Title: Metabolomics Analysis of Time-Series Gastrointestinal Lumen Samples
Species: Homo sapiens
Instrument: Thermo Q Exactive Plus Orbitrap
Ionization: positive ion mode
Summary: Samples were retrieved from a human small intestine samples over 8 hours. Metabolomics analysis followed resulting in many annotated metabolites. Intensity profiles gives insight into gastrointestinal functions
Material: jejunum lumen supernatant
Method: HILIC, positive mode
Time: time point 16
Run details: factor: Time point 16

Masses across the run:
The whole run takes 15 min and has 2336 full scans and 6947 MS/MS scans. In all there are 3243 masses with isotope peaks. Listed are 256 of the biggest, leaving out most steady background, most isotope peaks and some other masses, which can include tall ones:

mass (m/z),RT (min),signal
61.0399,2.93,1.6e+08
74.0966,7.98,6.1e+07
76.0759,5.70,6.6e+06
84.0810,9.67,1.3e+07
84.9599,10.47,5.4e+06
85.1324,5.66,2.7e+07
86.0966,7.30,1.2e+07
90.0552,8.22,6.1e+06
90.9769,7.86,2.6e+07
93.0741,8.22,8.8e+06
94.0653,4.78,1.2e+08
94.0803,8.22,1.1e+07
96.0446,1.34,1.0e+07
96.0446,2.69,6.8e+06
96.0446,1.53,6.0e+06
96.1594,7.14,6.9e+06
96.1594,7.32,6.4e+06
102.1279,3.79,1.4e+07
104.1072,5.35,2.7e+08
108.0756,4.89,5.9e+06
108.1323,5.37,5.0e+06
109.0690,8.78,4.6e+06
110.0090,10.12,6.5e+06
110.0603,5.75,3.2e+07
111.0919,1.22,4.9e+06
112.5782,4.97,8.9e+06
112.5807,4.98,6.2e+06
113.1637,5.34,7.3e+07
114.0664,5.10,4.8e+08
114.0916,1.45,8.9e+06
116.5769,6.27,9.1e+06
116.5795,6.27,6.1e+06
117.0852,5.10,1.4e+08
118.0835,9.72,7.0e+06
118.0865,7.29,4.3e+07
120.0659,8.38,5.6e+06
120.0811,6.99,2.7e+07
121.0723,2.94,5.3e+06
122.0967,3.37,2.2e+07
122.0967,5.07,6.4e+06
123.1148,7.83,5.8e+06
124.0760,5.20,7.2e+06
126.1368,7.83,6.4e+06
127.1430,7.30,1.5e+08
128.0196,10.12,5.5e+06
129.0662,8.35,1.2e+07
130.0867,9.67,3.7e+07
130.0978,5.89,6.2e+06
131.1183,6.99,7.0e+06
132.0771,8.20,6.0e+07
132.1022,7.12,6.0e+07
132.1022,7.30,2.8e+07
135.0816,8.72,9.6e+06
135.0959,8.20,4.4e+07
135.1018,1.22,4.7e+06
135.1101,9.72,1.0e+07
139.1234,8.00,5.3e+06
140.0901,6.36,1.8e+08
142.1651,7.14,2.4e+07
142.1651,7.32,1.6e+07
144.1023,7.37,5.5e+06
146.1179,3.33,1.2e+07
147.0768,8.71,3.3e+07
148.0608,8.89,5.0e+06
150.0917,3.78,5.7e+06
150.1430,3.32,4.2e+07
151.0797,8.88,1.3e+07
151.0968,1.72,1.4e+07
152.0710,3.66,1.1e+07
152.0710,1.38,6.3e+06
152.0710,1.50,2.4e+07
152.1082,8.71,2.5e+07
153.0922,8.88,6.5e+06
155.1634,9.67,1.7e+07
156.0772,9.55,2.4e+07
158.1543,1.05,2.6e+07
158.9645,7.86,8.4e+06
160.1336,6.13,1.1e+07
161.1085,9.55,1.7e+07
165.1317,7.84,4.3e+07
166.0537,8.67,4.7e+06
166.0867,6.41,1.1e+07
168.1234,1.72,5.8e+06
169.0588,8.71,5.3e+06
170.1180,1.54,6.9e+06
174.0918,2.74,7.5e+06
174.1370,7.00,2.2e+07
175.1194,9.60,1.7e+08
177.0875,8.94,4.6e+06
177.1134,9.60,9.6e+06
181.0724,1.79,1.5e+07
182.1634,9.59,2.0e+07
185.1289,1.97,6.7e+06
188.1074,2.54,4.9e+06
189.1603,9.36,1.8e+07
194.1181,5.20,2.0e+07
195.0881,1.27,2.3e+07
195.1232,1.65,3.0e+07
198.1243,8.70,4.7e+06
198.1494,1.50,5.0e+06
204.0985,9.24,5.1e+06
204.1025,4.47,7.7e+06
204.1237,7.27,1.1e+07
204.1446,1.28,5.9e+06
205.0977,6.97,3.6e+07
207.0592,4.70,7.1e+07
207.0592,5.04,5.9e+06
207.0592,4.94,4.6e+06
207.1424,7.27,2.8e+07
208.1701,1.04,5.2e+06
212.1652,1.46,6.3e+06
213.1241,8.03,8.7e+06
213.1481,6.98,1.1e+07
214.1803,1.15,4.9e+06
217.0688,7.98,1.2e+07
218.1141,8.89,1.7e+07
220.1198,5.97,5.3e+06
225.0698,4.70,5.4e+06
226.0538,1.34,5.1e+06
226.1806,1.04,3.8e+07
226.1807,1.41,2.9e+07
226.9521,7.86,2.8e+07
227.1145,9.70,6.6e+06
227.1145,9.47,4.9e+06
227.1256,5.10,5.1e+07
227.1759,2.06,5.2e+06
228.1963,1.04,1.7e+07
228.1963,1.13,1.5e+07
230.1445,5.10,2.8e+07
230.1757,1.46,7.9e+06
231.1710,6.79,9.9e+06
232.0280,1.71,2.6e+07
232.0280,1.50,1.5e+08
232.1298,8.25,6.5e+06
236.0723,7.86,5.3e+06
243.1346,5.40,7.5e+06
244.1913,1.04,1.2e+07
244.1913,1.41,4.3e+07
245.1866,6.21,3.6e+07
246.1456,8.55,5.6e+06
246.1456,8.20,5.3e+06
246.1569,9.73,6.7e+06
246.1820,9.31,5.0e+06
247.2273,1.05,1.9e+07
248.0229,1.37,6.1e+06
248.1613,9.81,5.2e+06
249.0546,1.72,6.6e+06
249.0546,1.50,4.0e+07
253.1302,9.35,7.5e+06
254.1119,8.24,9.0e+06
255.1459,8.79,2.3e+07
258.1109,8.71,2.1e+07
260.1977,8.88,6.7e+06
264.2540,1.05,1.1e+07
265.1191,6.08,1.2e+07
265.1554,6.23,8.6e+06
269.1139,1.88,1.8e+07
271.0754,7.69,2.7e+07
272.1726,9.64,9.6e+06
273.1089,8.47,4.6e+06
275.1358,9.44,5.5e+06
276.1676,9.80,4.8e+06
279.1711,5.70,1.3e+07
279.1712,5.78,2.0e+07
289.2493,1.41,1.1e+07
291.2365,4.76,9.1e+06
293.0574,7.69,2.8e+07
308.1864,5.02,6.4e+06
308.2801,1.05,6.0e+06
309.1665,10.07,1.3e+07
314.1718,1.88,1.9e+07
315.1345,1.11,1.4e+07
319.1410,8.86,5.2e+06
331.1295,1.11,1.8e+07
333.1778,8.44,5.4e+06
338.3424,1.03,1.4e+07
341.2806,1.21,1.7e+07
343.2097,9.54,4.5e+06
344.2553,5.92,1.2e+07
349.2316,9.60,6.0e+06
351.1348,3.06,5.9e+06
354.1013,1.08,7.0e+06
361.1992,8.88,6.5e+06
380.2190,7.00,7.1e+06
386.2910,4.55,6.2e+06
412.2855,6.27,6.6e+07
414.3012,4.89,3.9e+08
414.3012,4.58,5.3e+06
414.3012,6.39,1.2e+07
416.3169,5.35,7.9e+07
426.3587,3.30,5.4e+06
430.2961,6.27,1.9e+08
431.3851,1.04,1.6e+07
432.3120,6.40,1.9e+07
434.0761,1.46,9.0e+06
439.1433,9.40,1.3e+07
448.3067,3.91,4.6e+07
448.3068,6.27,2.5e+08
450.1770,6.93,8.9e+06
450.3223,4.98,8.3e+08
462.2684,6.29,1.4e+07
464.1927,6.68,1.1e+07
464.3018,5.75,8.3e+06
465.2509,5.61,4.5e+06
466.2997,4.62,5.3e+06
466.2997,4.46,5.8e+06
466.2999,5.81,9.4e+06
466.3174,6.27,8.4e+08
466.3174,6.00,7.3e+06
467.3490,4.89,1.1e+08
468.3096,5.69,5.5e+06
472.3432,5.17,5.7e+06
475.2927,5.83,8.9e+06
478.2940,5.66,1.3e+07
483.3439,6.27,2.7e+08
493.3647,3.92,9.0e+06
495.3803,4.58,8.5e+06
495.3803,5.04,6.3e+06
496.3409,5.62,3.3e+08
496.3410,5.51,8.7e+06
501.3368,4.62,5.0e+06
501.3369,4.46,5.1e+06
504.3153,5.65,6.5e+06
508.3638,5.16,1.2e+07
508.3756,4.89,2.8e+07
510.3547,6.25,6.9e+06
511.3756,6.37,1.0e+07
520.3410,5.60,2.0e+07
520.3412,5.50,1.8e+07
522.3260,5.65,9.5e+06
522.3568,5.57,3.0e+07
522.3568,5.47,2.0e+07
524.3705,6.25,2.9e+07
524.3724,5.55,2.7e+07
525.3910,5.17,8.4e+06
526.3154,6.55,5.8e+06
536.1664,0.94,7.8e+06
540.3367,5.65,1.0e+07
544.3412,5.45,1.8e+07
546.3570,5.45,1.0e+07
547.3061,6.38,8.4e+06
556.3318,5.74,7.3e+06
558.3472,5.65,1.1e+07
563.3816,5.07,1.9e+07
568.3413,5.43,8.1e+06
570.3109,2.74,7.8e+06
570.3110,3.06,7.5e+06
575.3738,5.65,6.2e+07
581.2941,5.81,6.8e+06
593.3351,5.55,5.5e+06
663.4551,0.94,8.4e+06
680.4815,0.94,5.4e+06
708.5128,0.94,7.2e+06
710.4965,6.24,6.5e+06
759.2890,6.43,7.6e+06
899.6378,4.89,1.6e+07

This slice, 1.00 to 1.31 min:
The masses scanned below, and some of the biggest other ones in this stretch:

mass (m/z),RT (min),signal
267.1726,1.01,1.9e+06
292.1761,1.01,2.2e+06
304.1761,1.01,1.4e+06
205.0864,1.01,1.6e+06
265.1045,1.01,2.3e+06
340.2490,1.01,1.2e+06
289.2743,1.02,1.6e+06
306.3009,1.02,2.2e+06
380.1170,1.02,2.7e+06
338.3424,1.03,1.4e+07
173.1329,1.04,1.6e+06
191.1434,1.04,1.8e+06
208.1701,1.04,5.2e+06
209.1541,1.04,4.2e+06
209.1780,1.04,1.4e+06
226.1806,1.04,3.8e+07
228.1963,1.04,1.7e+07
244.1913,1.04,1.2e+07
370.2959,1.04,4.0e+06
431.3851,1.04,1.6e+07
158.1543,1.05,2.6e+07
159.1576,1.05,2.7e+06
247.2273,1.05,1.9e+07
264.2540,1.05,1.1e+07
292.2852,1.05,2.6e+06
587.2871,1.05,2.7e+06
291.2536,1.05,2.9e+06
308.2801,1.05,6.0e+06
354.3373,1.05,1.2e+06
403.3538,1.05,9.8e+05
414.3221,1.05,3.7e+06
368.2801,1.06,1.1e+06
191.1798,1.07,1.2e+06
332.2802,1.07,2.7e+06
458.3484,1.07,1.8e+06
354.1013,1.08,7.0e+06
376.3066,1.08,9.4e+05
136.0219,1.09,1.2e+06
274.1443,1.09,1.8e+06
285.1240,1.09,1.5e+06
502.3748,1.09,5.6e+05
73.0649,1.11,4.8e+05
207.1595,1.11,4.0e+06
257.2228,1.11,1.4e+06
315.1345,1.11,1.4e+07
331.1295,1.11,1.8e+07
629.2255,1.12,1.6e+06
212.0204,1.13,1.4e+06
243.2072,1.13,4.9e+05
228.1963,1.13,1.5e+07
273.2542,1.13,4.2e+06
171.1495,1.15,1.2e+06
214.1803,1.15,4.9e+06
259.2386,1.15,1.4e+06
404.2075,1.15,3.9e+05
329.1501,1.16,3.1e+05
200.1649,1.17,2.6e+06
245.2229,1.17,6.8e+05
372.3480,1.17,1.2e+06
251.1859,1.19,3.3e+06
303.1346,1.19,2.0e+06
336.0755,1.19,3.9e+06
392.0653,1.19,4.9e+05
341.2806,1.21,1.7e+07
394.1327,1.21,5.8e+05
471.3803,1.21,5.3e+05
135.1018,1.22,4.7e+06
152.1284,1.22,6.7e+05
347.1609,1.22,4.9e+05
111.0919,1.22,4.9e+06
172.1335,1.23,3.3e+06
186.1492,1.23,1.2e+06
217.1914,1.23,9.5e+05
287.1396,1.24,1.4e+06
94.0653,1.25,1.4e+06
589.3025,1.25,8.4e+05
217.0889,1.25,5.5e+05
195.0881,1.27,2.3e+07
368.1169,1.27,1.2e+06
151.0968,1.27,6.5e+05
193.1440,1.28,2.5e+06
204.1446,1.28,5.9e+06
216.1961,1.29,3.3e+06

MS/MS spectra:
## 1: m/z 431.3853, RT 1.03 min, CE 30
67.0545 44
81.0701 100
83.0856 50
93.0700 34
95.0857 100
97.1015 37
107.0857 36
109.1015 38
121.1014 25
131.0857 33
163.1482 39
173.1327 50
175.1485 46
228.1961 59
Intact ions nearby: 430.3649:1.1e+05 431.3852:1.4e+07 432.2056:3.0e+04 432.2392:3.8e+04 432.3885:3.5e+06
Best ion formula, uncertain: C24H51N2O4+. This scan alone may not settle the call. Estimated probability 0.78.
Assigned peaks: m/z 67.0545 C5H7+ | m/z 81.0701 C6H9+ | m/z 83.0856 C6H11+ | m/z 93.0700 C7H9+ | m/z 95.0857 C7H11+ | m/z 97.1015 C7H13+ | m/z 107.0857 C8H11+ | m/z 109.1015 C8H13+ | m/z 121.1014 C9H13+ | m/z 131.0857 C10H11+ | m/z 163.1482 C12H19+ | m/z 173.1327 C13H17+ | m/z 175.1485 C13H19+ | m/z 228.1961 C13H26NO2+

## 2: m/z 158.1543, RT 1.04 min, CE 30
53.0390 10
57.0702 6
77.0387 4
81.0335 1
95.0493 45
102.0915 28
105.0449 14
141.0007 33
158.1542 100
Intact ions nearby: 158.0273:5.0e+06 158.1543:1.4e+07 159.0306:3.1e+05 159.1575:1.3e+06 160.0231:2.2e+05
Likely formula C9H19NO ([M+H]+, ion C9H20NO+).

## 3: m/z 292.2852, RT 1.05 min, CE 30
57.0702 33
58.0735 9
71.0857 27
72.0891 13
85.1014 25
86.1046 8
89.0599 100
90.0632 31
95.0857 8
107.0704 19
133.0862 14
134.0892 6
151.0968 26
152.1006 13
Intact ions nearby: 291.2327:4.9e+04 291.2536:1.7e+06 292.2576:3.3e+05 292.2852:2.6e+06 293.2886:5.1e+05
[M+NH4]+ of C16H34O3; a weak lead is 2-(2-dodecoxyethoxy)ethanol, CCCCCCCCCCCCOCCOCCO or something close to it. Estimated probability 0.67.
Assigned peaks: m/z 57.0702 C4H9+ | m/z 71.0857 C5H11+ | m/z 85.1014 C6H13+ | m/z 95.0857 C7H11+ | m/z 107.0704 C4H11O3+

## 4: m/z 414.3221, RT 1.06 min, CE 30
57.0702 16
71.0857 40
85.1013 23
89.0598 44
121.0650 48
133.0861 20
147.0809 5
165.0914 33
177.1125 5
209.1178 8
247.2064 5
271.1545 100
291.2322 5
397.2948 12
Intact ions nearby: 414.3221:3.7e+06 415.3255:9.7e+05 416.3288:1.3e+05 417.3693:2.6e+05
Likely formula C23H40O5 ([M+NH4]+, ion C23H44NO5+). Estimated probability 0.98.
Assigned peaks: m/z 57.0702 C4H9+ | m/z 71.0857 C5H11+ | m/z 85.1013 C6H13+ | m/z 121.0650 C8H9O+ | m/z 147.0809 C10H11O+ | m/z 165.0914 C10H13O2+ | m/z 209.1178 C12H17O3+ | m/z 271.1545 C14H23O5+ | m/z 397.2948 C23H41O5+ (loss of NH3)

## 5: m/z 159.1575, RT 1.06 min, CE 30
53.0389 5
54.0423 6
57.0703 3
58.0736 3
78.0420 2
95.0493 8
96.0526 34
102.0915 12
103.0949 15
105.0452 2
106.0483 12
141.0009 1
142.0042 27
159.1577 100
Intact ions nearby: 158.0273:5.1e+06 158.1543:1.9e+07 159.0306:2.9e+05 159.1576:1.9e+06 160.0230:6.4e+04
Best ion formula, uncertain: C9H20NO+. The selected precursor is its M+1 isotope peak.

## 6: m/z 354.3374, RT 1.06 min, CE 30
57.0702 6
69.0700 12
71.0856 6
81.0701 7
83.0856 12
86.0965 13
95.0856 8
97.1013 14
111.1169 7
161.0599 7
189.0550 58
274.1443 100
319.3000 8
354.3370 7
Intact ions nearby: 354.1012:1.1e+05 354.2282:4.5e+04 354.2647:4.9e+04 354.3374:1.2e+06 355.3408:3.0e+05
The ion is C22H44NO2+. This scan alone may not settle the call. Some main peaks are unassigned, so the spectrum may be mixed.

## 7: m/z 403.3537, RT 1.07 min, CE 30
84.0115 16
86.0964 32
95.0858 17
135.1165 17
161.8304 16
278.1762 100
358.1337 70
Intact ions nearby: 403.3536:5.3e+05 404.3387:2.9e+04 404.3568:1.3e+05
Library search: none. Formula: undetermined. Low-mass fragments fit 95.0858 C7H11+, 86.0964 C5H12N+. Possible markers: 86.0964 (leucine or isoleucine immonium).

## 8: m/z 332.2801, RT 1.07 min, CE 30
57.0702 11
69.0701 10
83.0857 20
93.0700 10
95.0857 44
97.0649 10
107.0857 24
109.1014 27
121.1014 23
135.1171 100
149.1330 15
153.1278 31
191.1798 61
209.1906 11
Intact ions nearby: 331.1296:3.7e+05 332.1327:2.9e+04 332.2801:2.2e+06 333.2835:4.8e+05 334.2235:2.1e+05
Likely formula C18H34O4 ([M+NH4]+, ion C18H38NO4+). Estimated probability 0.89.
Structure candidates for C18H34O4 [M+NH4]+, most likely first: CC(C)CC(C)(C#CC(C)(CC(C)C)OCCO)OCCO (0.29) | other (0.71)
Assigned peaks: m/z 57.0702 C4H9+ | m/z 69.0701 C5H9+ | m/z 83.0857 C6H11+ | m/z 93.0700 C7H9+ | m/z 95.0857 C7H11+ | m/z 97.0649 C6H9O+ | m/z 107.0857 C8H11+ | m/z 109.1014 C8H13+ | m/z 121.1014 C9H13+ | m/z 135.1171 C10H15+ | m/z 149.1330 C11H17+ | m/z 153.1278 C10H17O+

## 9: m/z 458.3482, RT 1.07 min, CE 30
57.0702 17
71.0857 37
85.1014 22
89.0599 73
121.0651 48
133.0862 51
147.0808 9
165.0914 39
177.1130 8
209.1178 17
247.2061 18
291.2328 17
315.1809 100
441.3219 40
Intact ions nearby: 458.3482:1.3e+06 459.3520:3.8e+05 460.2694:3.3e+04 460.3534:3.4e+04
Likely formula C25H44O6 ([M+NH4]+, ion C25H48NO6+). Estimated probability 0.99. Likely class: Benzene and substituted derivatives.
Structure candidates for C25H44O6 [M+NH4]+, most likely first: CCCCCCC(C)(C)c1ccc(OCCOCCOCCOCCOCCO)cc1 (0.28) | CCCCCCCCCc1ccc(OCCOCCOCCOCCOCCO)cc1 (0.14) | other (0.58)
Assigned peaks: m/z 57.0702 C4H9+ | m/z 71.0857 C5H11+ | m/z 85.1014 C6H13+ | m/z 121.0651 C8H9O+ | m/z 147.0808 C10H11O+ | m/z 165.0914 C10H13O2+ | m/z 209.1178 C12H17O3+ | m/z 247.2061 C17H27O+ | m/z 315.1809 C16H27O6+ | m/z 441.3219 C25H45O6+ (loss of NH3)

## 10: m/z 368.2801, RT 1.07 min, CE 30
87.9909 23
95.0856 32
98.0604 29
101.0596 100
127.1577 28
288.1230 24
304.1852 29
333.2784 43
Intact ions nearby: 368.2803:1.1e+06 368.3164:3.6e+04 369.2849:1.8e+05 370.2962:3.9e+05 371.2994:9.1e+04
Best ion formula, uncertain: C21H38NO4+. Estimated probability 0.65.
Assigned peaks: m/z 95.0856 C7H11+ | m/z 98.0604 C5H8NO+ | m/z 101.0596 C5H9O2+

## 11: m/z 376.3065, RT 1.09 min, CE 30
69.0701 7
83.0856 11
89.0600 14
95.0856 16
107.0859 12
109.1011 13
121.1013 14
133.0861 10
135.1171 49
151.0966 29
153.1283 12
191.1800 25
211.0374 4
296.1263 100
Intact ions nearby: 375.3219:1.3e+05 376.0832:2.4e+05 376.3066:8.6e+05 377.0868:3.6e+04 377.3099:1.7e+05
Likely formula C20H38O5 ([M+NH4]+, ion C20H42NO5+). This scan alone may not settle the call. Estimated probability 0.83.
Assigned peaks: m/z 69.0701 C5H9+ | m/z 83.0856 C6H11+ | m/z 95.0856 C7H11+ | m/z 107.0859 C8H11+ | m/z 109.1011 C8H13+ | m/z 121.1013 C9H13+ | m/z 135.1171 C10H15+ | m/z 151.0966 C6H15O4+ | m/z 153.1283 C10H17O+ | m/z 191.1800 C14H23+

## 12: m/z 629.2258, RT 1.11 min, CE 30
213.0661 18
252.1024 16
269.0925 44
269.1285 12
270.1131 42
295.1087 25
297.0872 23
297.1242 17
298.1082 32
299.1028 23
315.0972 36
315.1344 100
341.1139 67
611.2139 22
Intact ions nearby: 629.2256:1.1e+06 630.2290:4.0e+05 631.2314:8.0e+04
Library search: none. Ranked ion formulas (unconfirmed): C30H37ClF3N2O7+, score 0.82. The first would be C30H36ClF3N2O7 as [M+H]+. Assuming C30H37ClF3N2O7+: fragments: 611.2139 C30H35ClF3N2O6+, 298.1082 C17H16NO4+, 270.1131 C16H16NO3+, 252.1024 C16H14NO2+. Neutral losses: H2O to 611.2139.

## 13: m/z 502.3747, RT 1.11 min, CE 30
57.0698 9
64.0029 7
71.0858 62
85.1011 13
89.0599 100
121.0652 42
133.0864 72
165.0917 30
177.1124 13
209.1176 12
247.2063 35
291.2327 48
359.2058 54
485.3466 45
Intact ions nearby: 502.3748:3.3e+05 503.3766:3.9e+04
Likely formula C27H48O7 ([M+NH4]+, ion C27H52NO7+). Estimated probability 0.97.
Structure candidates for C27H48O7 [M+NH4]+, most likely first: CCCCCCC(C)(C)c1ccc(OCCOCCOCCOCCOCCOCCO)cc1 (0.21) | CCCCCCCCCc1ccc(OCCOCCOCCOCCOCCOCCO)cc1 (0.14) | other (0.65)
Assigned peaks: m/z 57.0698 C4H9+ | m/z 71.0858 C5H11+ | m/z 85.1011 C6H13+ | m/z 121.0652 C8H9O+ | m/z 165.0917 C10H13O2+ | m/z 209.1176 C12H17O3+ | m/z 247.2063 C17H27O+

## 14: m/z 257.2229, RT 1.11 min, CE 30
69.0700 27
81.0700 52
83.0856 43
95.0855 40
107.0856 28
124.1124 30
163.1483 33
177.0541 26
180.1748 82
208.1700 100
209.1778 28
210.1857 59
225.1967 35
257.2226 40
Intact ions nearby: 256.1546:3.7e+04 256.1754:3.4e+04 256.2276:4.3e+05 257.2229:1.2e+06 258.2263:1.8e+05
Best ion formula, uncertain: C14H29N2O2+. This spectrum alone may not be enough to confirm it. Estimated probability 0.78.
Structure candidates, most likely first: tetradecanediamide, NC(=O)CCCCCCCCCCCCC(N)=O as [M+H]+ (0.32) | 13-cyanotridecanoic acid, N#CCCCCCCCCCCCCC(=O)O as [M+NH4]+ (0.05) | other (0.63)
Assigned peaks: m/z 69.0700 C5H9+ | m/z 81.0700 C6H9+ | m/z 83.0856 C6H11+ | m/z 95.0855 C7H11+ | m/z 107.0856 C8H11+ | m/z 124.1124 C8H14N+ | m/z 163.1483 C12H19+ | m/z 180.1748 C12H22N+ (loss of C2H7NO2) | m/z 208.1700 C13H22NO+ | m/z 210.1857 C13H24NO+ (loss of CH5NO) | m/z 225.1967 C13H25N2O+ (loss of CH4O) | m/z 257.2226 C14H29N2O2+ precursor

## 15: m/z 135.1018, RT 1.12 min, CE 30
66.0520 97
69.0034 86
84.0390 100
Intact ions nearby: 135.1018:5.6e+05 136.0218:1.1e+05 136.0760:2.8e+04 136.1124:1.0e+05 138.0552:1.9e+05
Best ion formula, uncertain: C6H15O3+. Some main peaks are unassigned, so the spectrum may be mixed.

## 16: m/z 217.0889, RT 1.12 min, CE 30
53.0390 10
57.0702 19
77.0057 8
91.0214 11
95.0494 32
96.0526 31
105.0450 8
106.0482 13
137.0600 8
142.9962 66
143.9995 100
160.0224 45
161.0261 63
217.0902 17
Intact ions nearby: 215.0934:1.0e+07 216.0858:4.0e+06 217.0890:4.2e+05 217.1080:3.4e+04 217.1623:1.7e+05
Probably not a sample metabolite as such: magnesium adduct ion, MgC4H16N3O4Na+. Estimated probability 0.55.

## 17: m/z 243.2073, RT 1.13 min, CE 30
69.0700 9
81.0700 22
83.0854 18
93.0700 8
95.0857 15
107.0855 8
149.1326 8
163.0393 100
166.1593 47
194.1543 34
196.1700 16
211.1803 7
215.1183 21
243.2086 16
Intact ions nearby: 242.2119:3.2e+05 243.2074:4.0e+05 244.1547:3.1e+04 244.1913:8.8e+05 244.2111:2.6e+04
The ion is C13H27N2O2+. This ion alone may not settle the call. Estimated probability 0.98.
Assigned peaks: m/z 69.0700 C5H9+ | m/z 81.0700 C6H9+ | m/z 83.0854 C6H11+ | m/z 93.0700 C7H9+ | m/z 95.0857 C7H11+ | m/z 107.0855 C8H11+ | m/z 149.1326 C11H17+ | m/z 166.1593 C11H20N+ (loss of C2H7NO2) | m/z 194.1543 C12H20NO+ | m/z 196.1700 C12H22NO+ (loss of CH5NO) | m/z 211.1803 C12H23N2O+ (loss of CH4O) | m/z 243.2086 C13H27N2O2+ precursor

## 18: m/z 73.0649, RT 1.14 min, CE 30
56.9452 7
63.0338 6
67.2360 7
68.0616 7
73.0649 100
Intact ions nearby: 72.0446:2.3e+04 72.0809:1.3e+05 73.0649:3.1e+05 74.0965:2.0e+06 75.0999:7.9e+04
Best ion formula, uncertain: C4H9O+. May be an in-source fragment.

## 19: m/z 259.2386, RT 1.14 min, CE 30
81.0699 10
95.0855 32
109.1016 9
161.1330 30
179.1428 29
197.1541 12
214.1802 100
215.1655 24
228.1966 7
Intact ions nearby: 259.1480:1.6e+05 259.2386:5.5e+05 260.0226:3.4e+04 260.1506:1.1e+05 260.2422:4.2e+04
Best ion formula, uncertain: C14H31N2O2+. This scan alone may not settle the call. Estimated probability 0.77.
Assigned peaks: m/z 81.0699 C6H9+ | m/z 95.0855 C7H11+ | m/z 109.1016 C8H13+ | m/z 214.1802 C12H24NO2+ (loss of C2H7N) | m/z 228.1966 C13H26NO2+ (loss of CH5N)

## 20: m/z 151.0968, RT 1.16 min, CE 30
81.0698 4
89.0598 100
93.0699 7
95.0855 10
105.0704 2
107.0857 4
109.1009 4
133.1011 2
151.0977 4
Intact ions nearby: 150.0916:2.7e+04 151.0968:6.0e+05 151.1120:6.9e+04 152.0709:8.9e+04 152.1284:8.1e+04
[M+H]+ of C6H14O4, probably Triethylene glycol, OCCOCCOCCO. Estimated probability 0.77. Likely class: Organooxygen compounds.
Structure candidates for C6H14O4 [M+H]+, most likely first: Triethylene glycol, OCCOCCOCCO (0.77) | other (0.23)
Assigned peaks: m/z 89.0598 C4H9O2+ from *CCOCCO | m/z 151.0977 C6H15O4+ precursor

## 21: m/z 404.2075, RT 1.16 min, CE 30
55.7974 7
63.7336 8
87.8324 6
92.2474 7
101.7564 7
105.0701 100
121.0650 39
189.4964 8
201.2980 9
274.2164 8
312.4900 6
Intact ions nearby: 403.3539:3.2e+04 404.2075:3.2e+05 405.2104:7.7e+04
The ion is C22H30NO6+. Estimated probability 0.97.
Assigned peaks: m/z 105.0701 C8H9+ | m/z 121.0650 C8H9O+ | m/z 274.2164 C18H28NO+

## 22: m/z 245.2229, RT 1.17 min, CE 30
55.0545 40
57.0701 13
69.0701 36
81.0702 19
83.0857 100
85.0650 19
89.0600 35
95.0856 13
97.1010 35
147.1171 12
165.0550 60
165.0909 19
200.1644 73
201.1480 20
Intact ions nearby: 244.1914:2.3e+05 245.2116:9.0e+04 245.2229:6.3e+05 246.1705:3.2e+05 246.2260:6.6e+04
Best ion formula, uncertain: C13H29N2O2+. Estimated probability 0.83.
Assigned peaks: m/z 55.0545 C4H7+ | m/z 57.0701 C4H9+ | m/z 69.0701 C5H9+ | m/z 81.0702 C6H9+ | m/z 83.0857 C6H11+ | m/z 85.0650 C5H9O+ | m/z 95.0856 C7H11+ | m/z 97.1010 C7H13+ | m/z 200.1644 C11H22NO2+ (loss of C2H7N)

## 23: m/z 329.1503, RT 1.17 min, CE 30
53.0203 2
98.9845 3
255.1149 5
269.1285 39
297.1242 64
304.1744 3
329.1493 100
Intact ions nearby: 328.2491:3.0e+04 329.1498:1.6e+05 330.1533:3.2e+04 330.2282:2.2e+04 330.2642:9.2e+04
Likely formula C18H20N2O4 ([M+H]+, ion C18H21N2O4+). Estimated probability 0.81.
Assigned peaks: m/z 269.1285 C16H17N2O2+ (loss of C2H4O2) | m/z 297.1242 C17H17N2O3+ (loss of CH4O) | m/z 329.1493 C18H21N2O4+ precursor

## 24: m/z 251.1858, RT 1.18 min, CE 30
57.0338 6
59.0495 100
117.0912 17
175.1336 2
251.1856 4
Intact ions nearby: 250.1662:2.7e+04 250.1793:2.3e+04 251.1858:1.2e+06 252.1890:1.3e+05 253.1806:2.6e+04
Tentatively Tetrapropylene glycol, CC(O)COC(C)COC(C)COC(C)CO (C12H26O5, [M+H]+). Estimated probability 0.53.
Structure candidates for C12H26O5 [M+H]+, most likely first: Tetrapropylene glycol, CC(O)COC(C)COC(C)COC(C)CO (0.53) | CC(O)COCC(C)OC(C)COCC(C)O (0.07) | 1-[2-[2-(2-hydroxypropoxy)propoxy]propoxy]propan-2-ol, CC(O)COCC(C)OCC(C)OCC(C)O (0.06) | 3-[3-[3-(3-hydroxypropoxy)propoxy]propoxy]propan-1-ol, OCCCOCCCOCCCOCCCO (0.04) | other (0.30)
Assigned peaks: m/z 57.0338 C3H5O+ | m/z 59.0495 C3H7O+ | m/z 117.0912 C6H13O2+ | m/z 251.1856 C12H27O5+ precursor

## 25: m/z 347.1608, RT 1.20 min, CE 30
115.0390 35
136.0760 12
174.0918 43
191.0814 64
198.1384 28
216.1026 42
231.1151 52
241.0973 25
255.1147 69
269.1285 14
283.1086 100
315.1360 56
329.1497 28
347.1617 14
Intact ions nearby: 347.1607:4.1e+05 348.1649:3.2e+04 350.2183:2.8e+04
Likely formula C18H22N2O5 ([M+H]+, ion C18H23N2O5+). Estimated probability 0.86.
Assigned peaks: m/z 115.0390 C5H7O3+ | m/z 136.0760 C8H10NO+ | m/z 174.0918 C11H12NO+ | m/z 191.0814 C10H11N2O2+ | m/z 216.1026 C13H14NO2+ | m/z 241.0973 C14H13N2O2+ | m/z 269.1285 C16H17N2O2+ (loss of C2H6O3) | m/z 283.1086 C16H15N2O3+ | m/z 329.1497 C18H21N2O4+ (loss of H2O) | m/z 347.1617 C18H23N2O5+ precursor

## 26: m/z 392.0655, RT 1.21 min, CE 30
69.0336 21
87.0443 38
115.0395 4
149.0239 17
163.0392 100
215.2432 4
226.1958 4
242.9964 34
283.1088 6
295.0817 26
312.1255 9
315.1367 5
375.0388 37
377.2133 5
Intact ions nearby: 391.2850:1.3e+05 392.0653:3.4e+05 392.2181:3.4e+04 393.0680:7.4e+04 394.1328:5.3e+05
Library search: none. Ranked ion formulas (unconfirmed): C14H18NO10S+, score 0.54; C16H15N3O7P+, score 0.33. The first would be C14H14O10S as [M+NH4]+. Assuming C14H18NO10S+: assigned product ions: 375.0388 C14H15O10S+, 295.0817 C14H15O7+, 242.9964 C9H7O6S+, 163.0392 C9H7O3+, 149.0239 C8H5O3+, 115.0395 C5H7O3+, 87.0443 C4H7O2+, 69.0336 C4H5O+. Neutral losses: NH3 to 375.0388.

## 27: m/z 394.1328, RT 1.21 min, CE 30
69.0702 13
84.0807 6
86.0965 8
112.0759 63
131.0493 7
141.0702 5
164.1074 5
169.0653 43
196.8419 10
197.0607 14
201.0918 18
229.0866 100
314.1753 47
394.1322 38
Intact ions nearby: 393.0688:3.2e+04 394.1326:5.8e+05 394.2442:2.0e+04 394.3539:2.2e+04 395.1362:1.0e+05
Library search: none. Ranked ion formulas (unconfirmed): C19H24NO6S+, score 0.83. The first would be C19H23NO6S as [M+H]+. Assuming C19H24NO6S+: fragments: 314.1753 C19H24NO3+, 229.0866 C14H13O3+, 201.0918 C13H13O2+, 197.0607 C13H9O2+, 169.0653 C12H9O+, 164.1074 C10H14NO+, 141.0702 C11H9+, 131.0493 C9H7O+, 112.0759 C6H10NO+, 86.0965 C5H12N+, 84.0807 C5H10N+, 69.0702 C5H9+. Neutral losses: SO3 to 314.1753.

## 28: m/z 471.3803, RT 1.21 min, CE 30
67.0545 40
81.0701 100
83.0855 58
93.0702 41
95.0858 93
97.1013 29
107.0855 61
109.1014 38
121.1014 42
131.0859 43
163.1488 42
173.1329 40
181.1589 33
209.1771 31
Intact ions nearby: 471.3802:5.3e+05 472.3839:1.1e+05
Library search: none. Ranked ion formulas (unconfirmed): C26H51N2O5+, score 0.84. Assuming C26H51N2O5+: assigned ions: 181.1589 C12H21O+, 173.1329 C13H17+, 163.1488 C12H19+, 131.0859 C10H11+, 121.1014 C9H13+, 109.1014 C8H13+, 107.0855 C8H11+, 97.1013 C7H13+, 95.0858 C7H11+, 93.0702 C7H9+, 83.0855 C6H11+, 81.0701 C6H9+, 67.0545 C5H7+.

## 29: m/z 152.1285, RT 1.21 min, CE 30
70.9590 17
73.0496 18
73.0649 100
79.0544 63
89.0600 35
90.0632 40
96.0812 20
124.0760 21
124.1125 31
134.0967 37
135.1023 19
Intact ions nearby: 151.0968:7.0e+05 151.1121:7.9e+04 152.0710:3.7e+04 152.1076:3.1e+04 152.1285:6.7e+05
[M+NH4]+ of C6H14O3, probably 2-(2-Ethoxyethoxy)ethanol, CCOCCOCCO.

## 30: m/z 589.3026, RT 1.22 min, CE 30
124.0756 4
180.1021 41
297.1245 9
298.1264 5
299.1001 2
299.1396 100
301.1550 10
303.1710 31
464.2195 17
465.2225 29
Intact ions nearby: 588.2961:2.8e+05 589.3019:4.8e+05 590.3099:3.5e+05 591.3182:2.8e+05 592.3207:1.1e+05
[M+H]+ of C33H40N4O6; a weak lead is C=CC1=C(C)C(Cc2[nH]c(Cc3[nH]c(C=C4NC(=O)C(C)=C4CC)c(C)c3CCC(=O)O)c(CCC(=O)O)c2C)NC1=O or something close to it. Estimated probability 0.51.
Assigned peaks: m/z 180.1021 C10H14NO2+ | m/z 297.1245 C17H17N2O3+ | m/z 299.1396 C17H19N2O3+ | m/z 301.1550 C17H21N2O3+ | m/z 303.1710 C17H23N2O3+ | m/z 464.2195 C26H30N3O5+

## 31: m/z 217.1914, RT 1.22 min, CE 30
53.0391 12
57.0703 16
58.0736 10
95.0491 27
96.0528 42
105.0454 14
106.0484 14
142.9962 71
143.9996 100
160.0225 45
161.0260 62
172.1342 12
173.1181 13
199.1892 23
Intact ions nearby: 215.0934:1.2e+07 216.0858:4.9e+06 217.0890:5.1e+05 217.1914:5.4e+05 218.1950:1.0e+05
The ion is C11H25N2O2+. This ion alone may not settle the call. Some main peaks are unassigned, so the spectrum may be mixed.

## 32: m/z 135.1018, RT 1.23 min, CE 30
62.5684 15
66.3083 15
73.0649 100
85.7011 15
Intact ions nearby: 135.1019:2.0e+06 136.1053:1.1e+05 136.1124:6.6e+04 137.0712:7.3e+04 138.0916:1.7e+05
Comes out with scan 29, and the two masses fit one molecule, C6H14O3, as [M+NH4]+ there and [M+H]+ here. Tentatively 2-(2-Ethoxyethoxy)ethanol, CCOCCOCCO (C6H14O3, [M+H]+). This scan alone may not settle the call. Estimated probability 0.54.
Structure candidates for C6H14O3 [M+H]+, most likely first: 2-(2-Ethoxyethoxy)ethanol, CCOCCOCCO (0.54) | other (0.46)
Assigned peaks: m/z 73.0649 C4H9O+ (loss of C2H6O2)

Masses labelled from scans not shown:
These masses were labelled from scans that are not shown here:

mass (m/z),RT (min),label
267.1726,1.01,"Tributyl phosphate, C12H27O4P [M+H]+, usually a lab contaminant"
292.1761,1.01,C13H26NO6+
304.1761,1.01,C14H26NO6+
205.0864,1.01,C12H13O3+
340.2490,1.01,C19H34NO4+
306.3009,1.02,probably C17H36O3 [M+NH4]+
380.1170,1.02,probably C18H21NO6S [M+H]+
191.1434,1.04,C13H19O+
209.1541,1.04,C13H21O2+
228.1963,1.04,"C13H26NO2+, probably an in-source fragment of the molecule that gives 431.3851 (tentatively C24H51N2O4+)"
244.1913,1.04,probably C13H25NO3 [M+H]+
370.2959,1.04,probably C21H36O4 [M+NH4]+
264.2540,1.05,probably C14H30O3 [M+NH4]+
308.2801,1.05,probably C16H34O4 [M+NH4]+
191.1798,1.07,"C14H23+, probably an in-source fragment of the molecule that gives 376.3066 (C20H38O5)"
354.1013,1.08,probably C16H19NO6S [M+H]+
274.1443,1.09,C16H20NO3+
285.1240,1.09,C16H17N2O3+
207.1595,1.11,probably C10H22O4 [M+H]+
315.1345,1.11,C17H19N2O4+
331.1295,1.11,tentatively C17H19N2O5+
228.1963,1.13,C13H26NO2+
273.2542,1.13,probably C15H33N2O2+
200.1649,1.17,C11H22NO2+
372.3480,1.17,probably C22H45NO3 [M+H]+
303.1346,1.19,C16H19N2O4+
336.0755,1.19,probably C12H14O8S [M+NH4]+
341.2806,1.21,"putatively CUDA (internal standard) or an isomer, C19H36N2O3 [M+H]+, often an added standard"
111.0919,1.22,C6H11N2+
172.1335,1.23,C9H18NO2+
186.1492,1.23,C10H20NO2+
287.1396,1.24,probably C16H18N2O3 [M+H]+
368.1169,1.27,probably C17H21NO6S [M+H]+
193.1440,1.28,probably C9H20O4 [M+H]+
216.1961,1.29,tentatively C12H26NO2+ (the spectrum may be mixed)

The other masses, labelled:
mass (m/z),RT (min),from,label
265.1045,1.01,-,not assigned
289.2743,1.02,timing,probably [M+H]+ of the molecule that gives 306.3009 (C17H36O3)
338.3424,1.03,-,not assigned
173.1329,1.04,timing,probably an in-source fragment of the molecule that gives 431.3851 (tentatively C24H51N2O4+)
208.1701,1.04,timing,probably [M+H-2H2O]+ of the molecule that gives 244.1913 (C13H25NO3)
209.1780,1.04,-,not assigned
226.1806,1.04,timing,probably [M+H-H2O]+ of the molecule that gives 244.1913 (C13H25NO3)
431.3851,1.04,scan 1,tentatively C24H51N2O4+
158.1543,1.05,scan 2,probably C9H19NO [M+H]+
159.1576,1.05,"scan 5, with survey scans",probably an isotope peak of 158.1543
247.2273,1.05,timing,probably [M+H]+ of the molecule that gives 264.2540 (C14H30O3)
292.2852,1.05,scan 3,"tentatively 2-(2-dodecoxyethoxy)ethanol or an isomer, C16H34O3 [M+NH4]+, usually a lab contaminant"
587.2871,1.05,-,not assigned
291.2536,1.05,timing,probably [M+H]+ of the molecule that gives 308.2801 (C16H34O4)
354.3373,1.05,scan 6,probably C22H44NO2+ (the spectrum may be mixed)
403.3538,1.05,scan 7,not assigned
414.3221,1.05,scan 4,probably C23H40O5 [M+NH4]+
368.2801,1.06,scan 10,tentatively C21H38NO4+
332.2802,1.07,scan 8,probably C18H34O4 [M+NH4]+
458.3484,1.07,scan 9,probably C25H44O6 [M+NH4]+
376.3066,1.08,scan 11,probably C20H38O5 [M+NH4]+
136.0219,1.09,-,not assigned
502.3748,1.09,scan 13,probably C27H48O7 [M+NH4]+
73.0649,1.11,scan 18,tentatively C4H9O+
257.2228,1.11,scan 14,tentatively C14H29N2O2+
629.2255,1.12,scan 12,not assigned
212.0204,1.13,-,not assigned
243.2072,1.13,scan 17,probably C13H27N2O2+
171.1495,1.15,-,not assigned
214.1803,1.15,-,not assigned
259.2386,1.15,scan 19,tentatively C14H31N2O2+
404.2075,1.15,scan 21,C22H30NO6+
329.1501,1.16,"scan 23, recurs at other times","probably C18H20N2O4 [M+H]+ (perhaps background, or a peak's tail)"
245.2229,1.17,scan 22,tentatively C13H29N2O2+
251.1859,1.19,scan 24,"tentatively Tetrapropylene glycol, C12H26O5 [M+H]+, usually a lab contaminant"
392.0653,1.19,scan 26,not assigned
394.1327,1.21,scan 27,not assigned
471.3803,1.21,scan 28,not assigned
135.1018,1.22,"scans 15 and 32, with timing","probably [M+H]+ of the molecule that gives 152.1284 (likely 2-(2-Ethoxyethoxy)ethanol), usually a lab contaminant"
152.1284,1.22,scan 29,"likely 2-(2-Ethoxyethoxy)ethanol, C6H14O3 [M+NH4]+, usually a lab contaminant"
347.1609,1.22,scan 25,probably C18H22N2O5 [M+H]+
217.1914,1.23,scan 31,probably C11H25N2O2+ (the spectrum may be mixed)
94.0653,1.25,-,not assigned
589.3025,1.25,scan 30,"tentatively C=CC1=C(C)C(Cc2[nH]c(Cc3[nH]c(C=C4NC(=O)C(C)=C4CC)c(C)c3CCC(=O)O)c(CCC(=O)O)c2C)NC1=O or an isomer, C33H40N4O6 [M+H]+"
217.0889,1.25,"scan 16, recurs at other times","probably a magnesium adduct ion (perhaps background, or a peak's tail)"
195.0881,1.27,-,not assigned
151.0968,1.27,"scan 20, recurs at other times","likely Triethylene glycol, C6H14O4 [M+H]+, usually a lab contaminant (perhaps background, or a peak's tail)"
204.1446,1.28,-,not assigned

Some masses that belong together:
- At 1.02 min, 2 masses probably come from one molecule, C17H36O3: 306.3009 [M+NH4]+ and 289.2743 [M+H]+.
- At 1.04 min, 3 masses probably come from one molecule, C13H25NO3: 244.1913 [M+H]+, 226.1806 [M+H-H2O]+ and 208.1701 [M+H-2H2O]+.
- At 1.05 min, 2 masses probably come from one molecule, C14H30O3: 264.2540 [M+NH4]+ and 247.2273 [M+H]+.
- At 1.05 min, 2 masses probably come from one molecule, C16H34O4: 308.2801 [M+NH4]+ and 291.2536 [M+H]+.
- At 1.08 min, 2 masses probably come from one molecule, C20H38O5: 376.3066 [M+NH4]+ and 191.1798 fragment.
- At 1.22 min, 2 masses probably come from one molecule, likely 2-(2-Ethoxyethoxy)ethanol (C6H14O3), usually a lab contaminant: 152.1284 [M+NH4]+ and 135.1018 [M+H]+.